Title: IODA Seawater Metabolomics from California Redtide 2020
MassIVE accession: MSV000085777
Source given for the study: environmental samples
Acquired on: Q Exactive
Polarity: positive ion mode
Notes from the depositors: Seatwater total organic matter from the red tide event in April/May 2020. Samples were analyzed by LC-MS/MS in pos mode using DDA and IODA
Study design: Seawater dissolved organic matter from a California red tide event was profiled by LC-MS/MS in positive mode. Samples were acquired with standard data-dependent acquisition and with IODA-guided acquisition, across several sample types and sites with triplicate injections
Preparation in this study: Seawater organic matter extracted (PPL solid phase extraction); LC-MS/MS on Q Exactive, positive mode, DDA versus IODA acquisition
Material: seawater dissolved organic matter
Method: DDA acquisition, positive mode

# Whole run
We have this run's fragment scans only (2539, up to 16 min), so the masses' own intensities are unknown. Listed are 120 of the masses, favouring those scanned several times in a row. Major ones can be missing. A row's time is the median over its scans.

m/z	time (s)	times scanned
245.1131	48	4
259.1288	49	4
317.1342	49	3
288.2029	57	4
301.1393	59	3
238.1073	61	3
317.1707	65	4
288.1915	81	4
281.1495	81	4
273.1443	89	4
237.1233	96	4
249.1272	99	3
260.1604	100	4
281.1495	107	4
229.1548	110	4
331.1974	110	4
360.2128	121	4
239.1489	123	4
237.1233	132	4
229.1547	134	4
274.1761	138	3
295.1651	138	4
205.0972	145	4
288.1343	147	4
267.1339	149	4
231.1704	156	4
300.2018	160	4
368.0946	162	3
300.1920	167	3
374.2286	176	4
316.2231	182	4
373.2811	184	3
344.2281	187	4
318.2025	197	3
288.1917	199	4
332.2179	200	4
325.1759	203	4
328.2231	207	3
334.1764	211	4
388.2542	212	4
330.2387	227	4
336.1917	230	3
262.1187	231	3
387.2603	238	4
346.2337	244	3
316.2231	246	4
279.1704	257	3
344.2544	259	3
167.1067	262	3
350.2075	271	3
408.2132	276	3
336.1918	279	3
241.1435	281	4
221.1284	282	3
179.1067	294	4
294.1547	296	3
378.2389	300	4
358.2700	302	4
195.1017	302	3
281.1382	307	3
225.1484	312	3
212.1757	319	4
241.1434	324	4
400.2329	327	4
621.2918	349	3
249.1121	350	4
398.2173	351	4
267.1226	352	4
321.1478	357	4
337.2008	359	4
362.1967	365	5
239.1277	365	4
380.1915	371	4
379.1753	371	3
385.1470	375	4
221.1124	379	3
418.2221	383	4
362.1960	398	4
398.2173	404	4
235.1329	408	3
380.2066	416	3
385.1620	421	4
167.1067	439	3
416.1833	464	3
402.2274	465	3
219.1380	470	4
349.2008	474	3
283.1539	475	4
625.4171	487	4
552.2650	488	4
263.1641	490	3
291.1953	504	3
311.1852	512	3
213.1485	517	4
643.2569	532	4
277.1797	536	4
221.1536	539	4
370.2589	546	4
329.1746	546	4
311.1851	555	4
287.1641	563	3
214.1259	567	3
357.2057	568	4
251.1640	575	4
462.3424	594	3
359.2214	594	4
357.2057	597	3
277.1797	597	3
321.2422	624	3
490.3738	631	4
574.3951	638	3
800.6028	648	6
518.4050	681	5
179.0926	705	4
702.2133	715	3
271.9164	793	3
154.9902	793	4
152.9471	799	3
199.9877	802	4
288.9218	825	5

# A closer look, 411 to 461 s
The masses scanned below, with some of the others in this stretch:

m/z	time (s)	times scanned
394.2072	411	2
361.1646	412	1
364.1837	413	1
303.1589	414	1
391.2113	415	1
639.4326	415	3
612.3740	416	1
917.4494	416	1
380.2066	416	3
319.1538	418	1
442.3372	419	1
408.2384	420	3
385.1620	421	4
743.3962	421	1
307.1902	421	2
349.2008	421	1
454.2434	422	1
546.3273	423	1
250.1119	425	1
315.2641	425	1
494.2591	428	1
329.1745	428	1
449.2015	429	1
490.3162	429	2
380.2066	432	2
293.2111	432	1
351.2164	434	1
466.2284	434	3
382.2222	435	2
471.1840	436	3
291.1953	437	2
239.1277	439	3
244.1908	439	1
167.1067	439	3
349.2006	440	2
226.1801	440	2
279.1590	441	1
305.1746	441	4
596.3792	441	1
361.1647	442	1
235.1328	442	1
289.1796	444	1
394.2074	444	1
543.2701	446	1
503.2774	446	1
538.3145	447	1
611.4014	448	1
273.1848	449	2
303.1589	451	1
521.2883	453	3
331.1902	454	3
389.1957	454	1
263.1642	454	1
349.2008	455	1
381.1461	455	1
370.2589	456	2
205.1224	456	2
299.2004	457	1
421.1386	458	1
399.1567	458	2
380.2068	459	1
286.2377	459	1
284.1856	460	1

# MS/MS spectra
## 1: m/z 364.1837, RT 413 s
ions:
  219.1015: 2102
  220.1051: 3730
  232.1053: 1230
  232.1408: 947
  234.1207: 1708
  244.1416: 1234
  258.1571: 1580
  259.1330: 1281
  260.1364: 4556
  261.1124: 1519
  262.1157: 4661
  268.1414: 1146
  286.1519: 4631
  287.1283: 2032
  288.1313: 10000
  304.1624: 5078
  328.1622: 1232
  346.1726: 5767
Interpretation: Tentative composition C20H27O6+. What was isolated is the M+1 isotope of that ion.

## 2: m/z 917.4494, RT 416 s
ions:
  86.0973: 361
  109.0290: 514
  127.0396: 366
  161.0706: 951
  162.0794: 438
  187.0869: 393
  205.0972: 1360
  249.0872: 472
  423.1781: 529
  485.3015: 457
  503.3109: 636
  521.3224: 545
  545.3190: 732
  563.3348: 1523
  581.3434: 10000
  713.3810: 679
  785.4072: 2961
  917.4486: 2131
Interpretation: Losses from the precursor: C5H8O4 to 785.4072. Fragments with one fitting formula: 109.0290 C6H5O2+. No formula scored well. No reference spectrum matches.

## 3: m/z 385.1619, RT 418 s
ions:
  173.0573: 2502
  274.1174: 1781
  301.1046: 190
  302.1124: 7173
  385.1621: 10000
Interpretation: Tentative composition C20H26NaO6+.
Peaks: 173.0573 = C9H10NaO2+; 274.1174 = C14H19NaO4+•; 302.1124 = C15H19NaO5+•; 385.1621 = precursor

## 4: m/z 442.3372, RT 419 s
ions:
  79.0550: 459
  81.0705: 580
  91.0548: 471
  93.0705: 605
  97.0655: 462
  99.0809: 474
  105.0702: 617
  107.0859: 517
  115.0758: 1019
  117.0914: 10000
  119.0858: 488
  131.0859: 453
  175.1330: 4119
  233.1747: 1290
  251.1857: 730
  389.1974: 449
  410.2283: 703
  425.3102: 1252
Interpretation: Likely PPG (7), CC(O)COC(C)COC(C)COC(C)COC(C)COC(C)COC(C)CO or a close isomer (C21H44O8, [M+NH4]+). Class: Organooxygen compounds.
Ranked candidates for C21H44O8 [M+NH4]+: PPG (7), CC(O)COC(C)COC(C)COC(C)COC(C)COC(C)COC(C)CO (0.24); CC(O)COCC(C)OCC(C)OCC(C)OCC(C)OCC(C)OCC(C)O (0.03); OCCCOCCCOCCCOCCCOCCCOCCCOCCCO (0.03); other (0.70)
Peaks: 79.0550 = C6H7+; 81.0705 = C6H9+; 91.0548 = C7H7+; 93.0705 = C7H9+; 97.0655 = C6H9O+; 99.0809 = C6H11O+; 105.0702 = C8H9+; 107.0859 = C8H11+; 115.0758 = C6H11O2+; 117.0914 = C6H13O2+; 119.0858 = C9H11+; 175.1330 = C9H19O3+; 233.1747 = C12H25O4+; 251.1857 = C12H27O5+; 425.3102 = C21H45O8+ (loss of NH3)

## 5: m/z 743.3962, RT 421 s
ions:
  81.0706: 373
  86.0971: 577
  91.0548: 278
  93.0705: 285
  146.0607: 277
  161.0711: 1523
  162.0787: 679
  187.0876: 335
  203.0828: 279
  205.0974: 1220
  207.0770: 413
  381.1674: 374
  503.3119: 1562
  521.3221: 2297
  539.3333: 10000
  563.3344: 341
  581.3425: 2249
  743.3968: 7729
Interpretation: Candidate ion formulas, none certain: C36H59N2O14+, score 0.31. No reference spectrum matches.

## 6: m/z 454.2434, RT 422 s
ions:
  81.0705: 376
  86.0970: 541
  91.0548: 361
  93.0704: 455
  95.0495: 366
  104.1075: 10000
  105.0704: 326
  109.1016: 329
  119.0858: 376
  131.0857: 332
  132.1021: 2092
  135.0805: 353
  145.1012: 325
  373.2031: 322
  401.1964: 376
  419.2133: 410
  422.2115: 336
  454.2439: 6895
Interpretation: Fragments with one fitting formula: 132.1021 C6H14NO2+, 104.1075 C5H14NO+, 86.0970 C5H12N+. Commonly read as 104.1075 (choline), though other structures fit. Candidate ion formulas, none certain: C23H36NO8+, score 0.82. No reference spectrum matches.

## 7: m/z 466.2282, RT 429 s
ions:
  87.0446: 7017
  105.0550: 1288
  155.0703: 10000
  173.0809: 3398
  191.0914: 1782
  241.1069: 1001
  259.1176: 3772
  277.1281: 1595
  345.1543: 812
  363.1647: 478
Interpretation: Likely CC(O)CC(=O)OC(C)CC(=O)OC(C)CC(=O)OC(C)CC(=O)OC(C)CC(=O)O (C20H32O11, [M+NH4]+).
Ranked candidates for C20H32O11 [M+NH4]+: CC(O)CC(=O)OC(C)CC(=O)OC(C)CC(=O)OC(C)CC(=O)OC(C)CC(=O)O (0.74); other (0.26)
Peaks: 87.0446 = C4H7O2+; 105.0550 = C4H9O3+; 155.0703 = C8H11O3+; 173.0809 = C8H13O4+; 191.0914 = C8H15O5+; 241.1069 = C12H17O5+; 259.1176 = C12H19O6+; 277.1281 = C12H21O7+; 345.1543 = C16H25O8+; 363.1647 = C16H27O9+

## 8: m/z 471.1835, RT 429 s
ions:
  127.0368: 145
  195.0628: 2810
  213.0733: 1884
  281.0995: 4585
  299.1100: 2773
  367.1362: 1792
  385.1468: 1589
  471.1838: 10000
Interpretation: Appears at about the same time as scan 7, and the two masses fit one molecule, C20H32O11, as [M+NH4]+ there and [M+Na]+ here. Likely CC(O)CC(=O)OC(C)CC(=O)OC(C)CC(=O)OC(C)CC(=O)OC(C)CC(=O)O (C20H32O11, [M+Na]+).
Ranked candidates for C20H32O11 [M+Na]+: CC(O)CC(=O)OC(C)CC(=O)OC(C)CC(=O)OC(C)CC(=O)OC(C)CC(=O)O (0.78); other (0.22)
Peaks: 195.0628 = C8H12NaO4+; 213.0733 = C8H14NaO5+; 281.0995 = C12H18NaO6+; 299.1100 = C12H20NaO7+; 367.1362 = C16H24NaO8+; 385.1468 = C16H26NaO9+ (loss of C4H6O2); 471.1838 = precursor

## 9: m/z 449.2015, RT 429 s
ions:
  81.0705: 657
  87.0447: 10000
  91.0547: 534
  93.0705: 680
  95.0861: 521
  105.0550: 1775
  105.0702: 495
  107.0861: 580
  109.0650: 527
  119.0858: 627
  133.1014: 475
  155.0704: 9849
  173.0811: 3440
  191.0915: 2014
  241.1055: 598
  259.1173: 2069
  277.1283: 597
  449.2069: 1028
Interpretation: Tentatively CC(O)CC(=O)OC(C)CC(=O)OC(C)CC(=O)OC(C)CC(=O)OC(C)CC(=O)O or a related isomer (C20H32O11, [M+H]+).
Ranked candidates for C20H32O11 [M+H]+: CC(O)CC(=O)OC(C)CC(=O)OC(C)CC(=O)OC(C)CC(=O)OC(C)CC(=O)O (0.31); other (0.69)
Peaks: 81.0705 = C6H9+; 87.0447 = C4H7O2+; 91.0547 = C7H7+; 93.0705 = C7H9+; 95.0861 = C7H11+; 105.0550 = C4H9O3+; 105.0702 = C8H9+; 107.0861 = C8H11+; 109.0650 = C7H9O+; 119.0858 = C9H11+; 155.0704 = C8H11O3+; 173.0811 = C8H13O4+; 191.0915 = C8H15O5+; 259.1173 = C12H19O6+; 277.1283 = C12H21O7+; 449.2069 = precursor

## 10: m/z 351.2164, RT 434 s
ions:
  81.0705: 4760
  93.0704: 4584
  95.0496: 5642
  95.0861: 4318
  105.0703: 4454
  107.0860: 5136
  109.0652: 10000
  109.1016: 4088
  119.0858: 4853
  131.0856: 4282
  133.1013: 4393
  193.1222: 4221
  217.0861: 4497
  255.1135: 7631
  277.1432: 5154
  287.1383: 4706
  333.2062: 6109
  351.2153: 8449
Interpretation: Likely formula C20H30O5 ([M+H]+, ion C20H31O5+).
Peaks: 81.0705 = C6H9+; 93.0704 = C7H9+; 95.0496 = C6H7O+; 95.0861 = C7H11+; 105.0703 = C8H9+; 107.0860 = C8H11+; 109.0652 = C7H9O+; 109.1016 = C8H13+; 119.0858 = C9H11+; 193.1222 = C12H17O2+; 277.1432 = C16H21O4+ (loss of C4H10O); 333.2062 = C20H29O4+ (loss of H2O); 351.2153 = precursor

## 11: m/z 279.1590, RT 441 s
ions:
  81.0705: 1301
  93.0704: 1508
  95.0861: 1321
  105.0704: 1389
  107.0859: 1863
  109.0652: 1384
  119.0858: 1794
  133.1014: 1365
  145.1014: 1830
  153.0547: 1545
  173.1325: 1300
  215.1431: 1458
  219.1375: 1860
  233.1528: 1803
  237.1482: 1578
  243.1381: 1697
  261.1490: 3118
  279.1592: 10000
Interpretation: Likely formula C16H22O4 ([M+H]+, ion C16H23O4+).
Peaks: 81.0705 = C6H9+; 93.0704 = C7H9+; 95.0861 = C7H11+; 105.0704 = C8H9+; 107.0859 = C8H11+; 109.0652 = C7H9O+; 119.0858 = C9H11+; 153.0547 = C8H9O3+; 173.1325 = C13H17+; 215.1431 = C15H19O+ (loss of CH2O2 + H2O); 219.1375 = C14H19O2+ (loss of C2H4O2); 237.1482 = C14H21O3+ (loss of C2H2O); 243.1381 = C16H19O2+ (loss of 2 H2O); 261.1490 = C16H21O3+ (loss of H2O); 279.1592 = precursor

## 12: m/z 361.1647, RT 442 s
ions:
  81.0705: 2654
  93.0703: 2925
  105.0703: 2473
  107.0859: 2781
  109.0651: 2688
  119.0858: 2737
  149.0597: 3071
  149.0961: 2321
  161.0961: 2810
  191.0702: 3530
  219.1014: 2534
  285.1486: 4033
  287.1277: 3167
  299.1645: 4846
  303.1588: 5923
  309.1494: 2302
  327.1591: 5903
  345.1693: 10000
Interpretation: Ion formula C20H25O6+; adduct and structure open.
Peaks: 81.0705 = C6H9+; 93.0703 = C7H9+; 105.0703 = C8H9+; 107.0859 = C8H11+; 109.0651 = C7H9O+; 119.0858 = C9H11+; 149.0597 = C9H9O2+; 149.0961 = C10H13O+; 161.0961 = C11H13O+; 191.0702 = C11H11O3+; 219.1014 = C13H15O3+; 285.1486 = C18H21O3+ (loss of C2H4O3); 287.1277 = C17H19O4+ (loss of C3H6O2); 299.1645 = C19H23O3+ (loss of CH2O3); 303.1588 = C18H23O4+ (loss of C2H2O2)

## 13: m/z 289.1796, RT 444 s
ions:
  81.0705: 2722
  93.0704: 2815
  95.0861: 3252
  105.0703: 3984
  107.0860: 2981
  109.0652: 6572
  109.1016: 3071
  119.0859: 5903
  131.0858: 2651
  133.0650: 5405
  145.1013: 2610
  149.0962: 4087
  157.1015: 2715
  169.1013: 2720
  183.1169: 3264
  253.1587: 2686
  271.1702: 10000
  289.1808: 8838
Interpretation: Ion formula C18H25O3+; adduct and structure open.
Peaks: 81.0705 = C6H9+; 93.0704 = C7H9+; 95.0861 = C7H11+; 105.0703 = C8H9+; 107.0860 = C8H11+; 109.0652 = C7H9O+; 109.1016 = C8H13+; 119.0859 = C9H11+; 133.0650 = C9H9O+; 149.0962 = C10H13O+; 157.1015 = C12H13+; 169.1013 = C13H13+; 183.1169 = C14H15+; 253.1587 = C18H21O+ (loss of 2 H2O); 271.1702 = C18H23O2+ (loss of H2O); 289.1808 = precursor

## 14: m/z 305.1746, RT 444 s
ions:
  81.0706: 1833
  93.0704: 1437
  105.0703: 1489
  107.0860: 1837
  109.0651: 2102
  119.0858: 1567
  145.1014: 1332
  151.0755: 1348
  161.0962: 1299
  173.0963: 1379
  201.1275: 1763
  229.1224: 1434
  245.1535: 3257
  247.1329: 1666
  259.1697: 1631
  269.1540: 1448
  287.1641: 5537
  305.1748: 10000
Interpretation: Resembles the [M+H-2H2O]+ spectrum of Dihydroartemisinin (CC1CCC2C(C)C(O)OC3OC4(C)CCC1C32OO4, m/z 249.1485); the precursor differs by +C3H4O. That gives C18H25O4+. The link is tentative.
Peaks: 81.0706 = C6H9+; 93.0704 = C7H9+; 105.0703 = C8H9+; 107.0860 = C8H11+; 109.0651 = C7H9O+; 119.0858 = C9H11+; 151.0755 = C9H11O2+; 161.0962 = C11H13O+; 173.0963 = C12H13O+; 201.1275 = C14H17O+; 229.1224 = C15H17O2+ (loss of C3H8O2); 245.1535 = C16H21O2+ (loss of C2H4O2); 247.1329 = C15H19O3+ (loss of C3H6O); 259.1697 = C17H23O2+ (loss of CH2O2); 269.1540 = C18H21O2+ (loss of 2 H2O); 287.1641 = C18H23O3+ (loss of H2O); 305.1748 = precursor

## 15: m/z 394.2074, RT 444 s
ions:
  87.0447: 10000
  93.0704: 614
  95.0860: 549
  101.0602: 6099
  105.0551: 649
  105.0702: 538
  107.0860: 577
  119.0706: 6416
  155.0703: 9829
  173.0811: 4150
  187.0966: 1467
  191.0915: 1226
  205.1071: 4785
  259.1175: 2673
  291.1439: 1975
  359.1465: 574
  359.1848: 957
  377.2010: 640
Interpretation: Likely formula C17H28O9 ([M+NH4]+, ion C17H32NO9+).
Peaks: 87.0447 = C4H7O2+; 93.0704 = C7H9+; 95.0860 = C7H11+; 101.0602 = C5H9O2+; 105.0551 = C4H9O3+; 105.0702 = C8H9+; 107.0860 = C8H11+; 119.0706 = C5H11O3+; 155.0703 = C8H11O3+; 173.0811 = C8H13O4+; 187.0966 = C9H15O4+; 191.0915 = C8H15O5+; 205.1071 = C9H17O5+; 259.1175 = C12H19O6+; 291.1439 = C13H23O7+

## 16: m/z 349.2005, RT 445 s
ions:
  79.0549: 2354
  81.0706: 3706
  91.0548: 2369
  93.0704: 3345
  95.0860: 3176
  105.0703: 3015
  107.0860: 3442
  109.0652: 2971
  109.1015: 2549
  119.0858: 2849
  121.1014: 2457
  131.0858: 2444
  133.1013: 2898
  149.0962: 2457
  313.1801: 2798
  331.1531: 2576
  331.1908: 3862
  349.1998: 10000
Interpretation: Likely formula C20H28O5 ([M+H]+, ion C20H29O5+).
Peaks: 79.0549 = C6H7+; 81.0706 = C6H9+; 91.0548 = C7H7+; 93.0704 = C7H9+; 95.0860 = C7H11+; 105.0703 = C8H9+; 107.0860 = C8H11+; 109.0652 = C7H9O+; 109.1015 = C8H13+; 119.0858 = C9H11+; 149.0962 = C10H13O+; 313.1801 = C20H25O3+ (loss of 2 H2O); 331.1908 = C20H27O4+ (loss of H2O); 349.1998 = precursor

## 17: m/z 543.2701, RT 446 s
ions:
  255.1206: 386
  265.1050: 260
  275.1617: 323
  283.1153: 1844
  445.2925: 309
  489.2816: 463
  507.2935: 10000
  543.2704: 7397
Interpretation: Tentative composition C26H45ClNaO8+.
Peaks: 283.1153 = C12H20NaO6+; 507.2935 = C26H44NaO8+ (loss of HCl); 543.2704 = precursor

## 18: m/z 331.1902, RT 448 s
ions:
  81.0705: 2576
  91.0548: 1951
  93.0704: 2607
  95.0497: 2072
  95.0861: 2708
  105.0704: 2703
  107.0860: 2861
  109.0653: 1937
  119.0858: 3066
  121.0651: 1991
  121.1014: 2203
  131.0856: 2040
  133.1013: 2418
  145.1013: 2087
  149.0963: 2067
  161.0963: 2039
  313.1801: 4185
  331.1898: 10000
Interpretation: Ion formula C20H27O4+; adduct and structure open.
Peaks: 81.0705 = C6H9+; 91.0548 = C7H7+; 93.0704 = C7H9+; 95.0497 = C6H7O+; 95.0861 = C7H11+; 105.0704 = C8H9+; 107.0860 = C8H11+; 109.0653 = C7H9O+; 119.0858 = C9H11+; 121.0651 = C8H9O+; 149.0963 = C10H13O+; 161.0963 = C11H13O+; 313.1801 = C20H25O3+ (loss of H2O); 331.1898 = precursor

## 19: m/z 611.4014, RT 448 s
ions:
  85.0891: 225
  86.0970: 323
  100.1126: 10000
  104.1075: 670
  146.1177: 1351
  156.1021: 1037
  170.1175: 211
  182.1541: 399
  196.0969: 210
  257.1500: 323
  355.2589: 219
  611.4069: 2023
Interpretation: Tentative composition C31H55N4O8+.
Peaks: 100.1126 = C6H14N+; 104.1075 = C5H14NO+; 146.1177 = C7H16NO2+; 156.1021 = C8H14NO2+; 611.4069 = precursor

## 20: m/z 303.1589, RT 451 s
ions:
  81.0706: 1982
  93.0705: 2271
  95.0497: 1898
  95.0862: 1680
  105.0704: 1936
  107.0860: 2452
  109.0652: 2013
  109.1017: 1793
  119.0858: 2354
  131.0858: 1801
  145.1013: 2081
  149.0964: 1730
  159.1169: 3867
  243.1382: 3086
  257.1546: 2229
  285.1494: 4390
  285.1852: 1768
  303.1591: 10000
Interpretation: Ion formula C18H23O4+; adduct and structure open.
Peaks: 81.0706 = C6H9+; 93.0705 = C7H9+; 95.0497 = C6H7O+; 95.0862 = C7H11+; 105.0704 = C8H9+; 107.0860 = C8H11+; 109.0652 = C7H9O+; 109.1017 = C8H13+; 119.0858 = C9H11+; 149.0964 = C10H13O+; 159.1169 = C12H15+; 243.1382 = C16H19O2+ (loss of C2H4O2); 257.1546 = C17H21O2+ (loss of CH2O2); 285.1494 = C18H21O3+ (loss of H2O); 303.1591 = precursor

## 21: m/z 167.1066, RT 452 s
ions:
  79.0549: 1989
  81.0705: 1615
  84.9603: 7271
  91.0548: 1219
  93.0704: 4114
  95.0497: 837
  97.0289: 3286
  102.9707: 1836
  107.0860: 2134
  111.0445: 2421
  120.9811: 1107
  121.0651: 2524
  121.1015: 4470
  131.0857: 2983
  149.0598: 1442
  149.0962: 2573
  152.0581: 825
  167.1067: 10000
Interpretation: Ion formula C10H15O2+; adduct and structure open.
Peaks: 79.0549 = C6H7+ (loss of C4H8O2); 81.0705 = C6H9+ (loss of C4H6O2); 91.0548 = C7H7+ (loss of C3H8O2); 93.0704 = C7H9+ (loss of C3H6O2); 95.0497 = C6H7O+ (loss of C4H8O); 97.0289 = C5H5O2+ (loss of C5H10); 107.0860 = C8H11+ (loss of C2H4O2); 111.0445 = C6H7O2+ (loss of C4H8); 121.0651 = C8H9O+ (loss of C2H6O); 149.0962 = C10H13O+ (loss of H2O); 167.1067 = precursor

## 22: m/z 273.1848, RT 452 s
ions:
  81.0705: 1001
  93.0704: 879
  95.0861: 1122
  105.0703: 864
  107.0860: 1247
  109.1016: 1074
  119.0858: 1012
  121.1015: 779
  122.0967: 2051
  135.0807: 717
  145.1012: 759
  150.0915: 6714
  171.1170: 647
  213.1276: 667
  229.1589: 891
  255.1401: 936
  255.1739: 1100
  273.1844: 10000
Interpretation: Ion formula C18H25O2+; adduct and structure open.
Peaks: 81.0705 = C6H9+; 93.0704 = C7H9+; 95.0861 = C7H11+; 105.0703 = C8H9+; 107.0860 = C8H11+; 109.1016 = C8H13+; 119.0858 = C9H11+; 135.0807 = C9H11O+; 171.1170 = C13H15+; 213.1276 = C15H17O+ (loss of C3H8O); 229.1589 = C16H21O+ (loss of C2H4O); 255.1739 = C18H23O+ (loss of H2O); 273.1844 = precursor

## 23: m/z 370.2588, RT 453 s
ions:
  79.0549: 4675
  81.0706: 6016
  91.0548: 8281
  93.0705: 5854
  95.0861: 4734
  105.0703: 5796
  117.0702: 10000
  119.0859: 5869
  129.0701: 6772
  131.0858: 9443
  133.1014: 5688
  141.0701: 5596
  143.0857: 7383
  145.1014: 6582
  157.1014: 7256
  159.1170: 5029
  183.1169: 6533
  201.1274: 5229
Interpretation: Likely formula C20H32O5 ([M+NH4]+, ion C20H36NO5+).
Peaks: 79.0549 = C6H7+; 81.0706 = C6H9+; 91.0548 = C7H7+; 93.0705 = C7H9+; 95.0861 = C7H11+; 105.0703 = C8H9+; 117.0702 = C9H9+; 119.0859 = C9H11+; 129.0701 = C10H9+; 141.0701 = C11H9+; 143.0857 = C11H11+; 157.1014 = C12H13+; 159.1170 = C12H15+; 183.1169 = C14H15+; 201.1274 = C14H17O+

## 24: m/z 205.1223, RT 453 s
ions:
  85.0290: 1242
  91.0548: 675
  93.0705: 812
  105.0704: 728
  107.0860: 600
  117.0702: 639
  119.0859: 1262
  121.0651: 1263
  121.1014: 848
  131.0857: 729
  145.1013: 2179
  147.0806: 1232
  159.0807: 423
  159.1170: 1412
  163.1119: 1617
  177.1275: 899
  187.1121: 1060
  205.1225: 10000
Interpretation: Ion formula C13H17O2+; adduct and structure open.
Peaks: 85.0290 = C4H5O2+; 91.0548 = C7H7+; 93.0705 = C7H9+; 105.0704 = C8H9+; 107.0860 = C8H11+ (loss of C5H6O2); 117.0702 = C9H9+ (loss of C4H8O2); 119.0859 = C9H11+ (loss of C4H6O2); 121.0651 = C8H9O+ (loss of C5H8O); 147.0806 = C10H11O+ (loss of C3H6O); 159.0807 = C11H11O+ (loss of C2H6O); 159.1170 = C12H15+ (loss of CH2O2); 163.1119 = C11H15O+ (loss of C2H2O); 177.1275 = C12H17O+ (loss of CO); 187.1121 = C13H15O+ (loss of H2O); 205.1225 = precursor

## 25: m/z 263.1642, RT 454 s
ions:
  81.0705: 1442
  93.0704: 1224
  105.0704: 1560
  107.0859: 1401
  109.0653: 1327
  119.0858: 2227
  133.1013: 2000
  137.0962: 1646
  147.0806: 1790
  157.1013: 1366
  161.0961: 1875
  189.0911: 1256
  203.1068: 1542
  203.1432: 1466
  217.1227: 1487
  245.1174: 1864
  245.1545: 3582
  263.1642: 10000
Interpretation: Ion formula C16H23O3+; adduct and structure open.
Peaks: 81.0705 = C6H9+; 93.0704 = C7H9+; 105.0704 = C8H9+; 107.0859 = C8H11+; 109.0653 = C7H9O+; 119.0858 = C9H11+; 137.0962 = C9H13O+; 147.0806 = C10H11O+; 157.1013 = C12H13+; 161.0961 = C11H13O+; 189.0911 = C12H13O2+ (loss of C4H10O); 203.1068 = C13H15O2+ (loss of C3H8O); 203.1432 = C14H19O+ (loss of C2H4O2); 217.1227 = C14H17O2+ (loss of C2H6O); 245.1545 = C16H21O2+ (loss of H2O); 263.1642 = precursor

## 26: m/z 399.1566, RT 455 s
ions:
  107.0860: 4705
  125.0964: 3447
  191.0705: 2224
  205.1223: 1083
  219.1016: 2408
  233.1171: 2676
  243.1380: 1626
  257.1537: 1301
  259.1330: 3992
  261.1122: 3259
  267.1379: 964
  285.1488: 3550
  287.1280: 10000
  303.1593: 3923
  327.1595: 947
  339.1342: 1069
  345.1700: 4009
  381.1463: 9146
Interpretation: Reads as calcium adduct ion (CaC17H29NO7+).

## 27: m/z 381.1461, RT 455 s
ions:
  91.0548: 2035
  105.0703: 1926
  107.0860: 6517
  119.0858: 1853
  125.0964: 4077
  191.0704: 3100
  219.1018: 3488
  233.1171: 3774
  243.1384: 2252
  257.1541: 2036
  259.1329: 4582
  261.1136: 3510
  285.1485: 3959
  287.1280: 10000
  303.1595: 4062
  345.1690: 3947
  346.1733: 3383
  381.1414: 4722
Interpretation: Losses from the precursor: HCl to 345.1690. Fragments with one fitting formula: 125.0964 C8H13O+, 119.0858 C9H11+, 107.0860 C8H11+, 105.0703 C8H9+, 91.0548 C7H7+. Commonly read as 91.0548 (benzyl or tropylium), though other structures fit. Candidate ion formulas, none certain: C20H26ClO5+, score 0.11. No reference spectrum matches.

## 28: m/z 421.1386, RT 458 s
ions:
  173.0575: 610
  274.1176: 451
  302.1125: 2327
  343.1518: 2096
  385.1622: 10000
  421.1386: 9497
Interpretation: Likely formula C20H27ClO6 ([M+Na]+, ion C20H27ClNaO6+).
Ranked candidates for C20H27ClO6 [M+Na]+: CC(C)C1(O)C(Cl)C2OC23C2(C)CCC4=C(COC4=O)C2CCC3(O)C1O (0.20); CC(C)C1C(Cl)C2OC23C2(C)CC(O)C4C(=O)OCC4C2CC2OC23C1O (0.17); CC(C)C1C(Cl)C2OC23C2(C)CC(O)C4=C(COC4=O)C2CCC3(O)C1O (0.10); C=C1CCC(O)C2(C)C=CC(=O)C(C)C2C(O)C2(O)C(C)C(=O)OC2C1Cl (0.06); other (0.47)
Peaks: 173.0575 = C9H10NaO2+; 302.1125 = C15H19NaO5+•; 343.1518 = C18H24NaO5+ (loss of C2H3ClO); 385.1622 = C20H26NaO6+ (loss of HCl); 421.1386 = precursor

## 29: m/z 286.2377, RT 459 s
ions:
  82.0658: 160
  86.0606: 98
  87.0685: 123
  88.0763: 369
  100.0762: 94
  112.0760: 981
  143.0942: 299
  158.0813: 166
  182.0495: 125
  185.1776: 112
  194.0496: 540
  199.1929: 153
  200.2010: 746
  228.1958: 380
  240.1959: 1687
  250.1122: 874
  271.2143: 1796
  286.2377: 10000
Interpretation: Tentative composition C16H32NO3+.
Peaks: 82.0658 = C5H8N+; 86.0606 = C4H8NO+; 88.0763 = C4H10NO+; 100.0762 = C5H10NO+; 112.0760 = C6H10NO+; 158.0813 = C7H12NO3+; 200.2010 = C12H26NO+ (loss of C4H6O2); 228.1958 = C13H26NO2+ (loss of C3H6O); 240.1959 = C14H26NO2+ (loss of C2H6O); 286.2377 = precursor

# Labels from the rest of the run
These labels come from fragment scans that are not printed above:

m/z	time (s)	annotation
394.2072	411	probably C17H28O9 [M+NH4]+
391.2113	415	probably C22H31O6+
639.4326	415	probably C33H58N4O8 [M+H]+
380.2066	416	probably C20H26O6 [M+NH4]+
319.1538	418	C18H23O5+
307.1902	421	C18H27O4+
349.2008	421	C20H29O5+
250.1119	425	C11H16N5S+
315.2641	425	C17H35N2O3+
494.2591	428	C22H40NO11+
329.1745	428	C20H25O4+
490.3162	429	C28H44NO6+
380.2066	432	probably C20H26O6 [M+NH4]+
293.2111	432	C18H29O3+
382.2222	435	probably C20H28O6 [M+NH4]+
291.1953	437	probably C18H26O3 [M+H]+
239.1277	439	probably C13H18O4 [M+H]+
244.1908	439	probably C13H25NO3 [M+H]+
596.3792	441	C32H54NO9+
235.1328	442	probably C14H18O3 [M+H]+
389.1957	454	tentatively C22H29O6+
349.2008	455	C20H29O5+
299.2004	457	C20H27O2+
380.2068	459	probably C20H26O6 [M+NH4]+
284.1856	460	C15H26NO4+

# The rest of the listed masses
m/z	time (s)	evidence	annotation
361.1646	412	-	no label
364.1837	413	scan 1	perhaps an isotope peak of C20H27O6+
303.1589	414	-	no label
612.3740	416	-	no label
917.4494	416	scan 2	no label
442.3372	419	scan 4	likely PPG (7) or an isomer, C21H44O8 [M+NH4]+, usually a lab contaminant
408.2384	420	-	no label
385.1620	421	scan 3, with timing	probably [M+Na]+ of the molecule that gives 380.2066 (C20H26O6)
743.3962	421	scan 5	no label
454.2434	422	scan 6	no label
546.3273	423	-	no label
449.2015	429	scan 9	tentatively CC(O)CC(=O)OC(C)CC(=O)OC(C)CC(=O)OC(C)CC(=O)OC(C)CC(=O)O or an isomer, C20H32O11 [M+H]+
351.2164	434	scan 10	probably C20H30O5 [M+H]+
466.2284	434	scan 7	likely CC(O)CC(=O)OC(C)CC(=O)OC(C)CC(=O)OC(C)CC(=O)OC(C)CC(=O)O, C20H32O11 [M+NH4]+
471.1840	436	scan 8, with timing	probably [M+Na]+ of the molecule that gives 466.2284 (C20H32O11)
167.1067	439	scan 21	C10H15O2+
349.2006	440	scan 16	probably C20H28O5 [M+H]+
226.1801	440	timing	probably [M+H-H2O]+ of the molecule that gives 244.1908 (C13H25NO3)
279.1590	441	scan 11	probably C16H22O4 [M+H]+
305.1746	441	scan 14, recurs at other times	C18H25O4+ (perhaps background, or a peak's tail)
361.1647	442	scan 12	C20H25O6+
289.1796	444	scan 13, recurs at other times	C18H25O3+ (perhaps background, or a peak's tail)
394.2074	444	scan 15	probably C17H28O9 [M+NH4]+
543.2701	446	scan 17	tentatively C26H45ClNaO8+
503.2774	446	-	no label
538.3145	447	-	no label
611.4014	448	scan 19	tentatively C31H55N4O8+
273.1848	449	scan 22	C18H25O2+
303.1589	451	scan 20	C18H23O4+
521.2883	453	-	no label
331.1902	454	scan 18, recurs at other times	C20H27O4+ (perhaps background, or a peak's tail)
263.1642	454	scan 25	C16H23O3+
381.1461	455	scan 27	no label
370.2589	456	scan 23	probably C20H32O5 [M+NH4]+
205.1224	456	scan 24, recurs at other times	C13H17O2+ (perhaps background, or a peak's tail)
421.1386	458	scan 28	probably C20H27ClO6 [M+Na]+
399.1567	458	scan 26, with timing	probably [M+H]+ of the molecule that gives 421.1386 (C20H27ClO6)
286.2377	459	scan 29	tentatively C16H32NO3+

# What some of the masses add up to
- At 416 s, 2 masses probably come from one molecule, C20H26O6: 380.2066 [M+NH4]+ and 385.1620 [M+Na]+.
- At 434 s, 2 masses probably come from one molecule, likely CC(O)CC(=O)OC(C)CC(=O)OC(C)CC(=O)OC(C)CC(=O)OC(C)CC(=O)O (C20H32O11): 466.2284 [M+NH4]+ and 471.1840 [M+Na]+.
- At 439 s, 2 masses probably come from one molecule, C13H25NO3: 244.1908 [M+H]+ and 226.1801 [M+H-H2O]+.
- At 458 s, 2 masses probably come from one molecule, C20H27ClO6: 421.1386 [M+Na]+ and 399.1567 [M+H]+.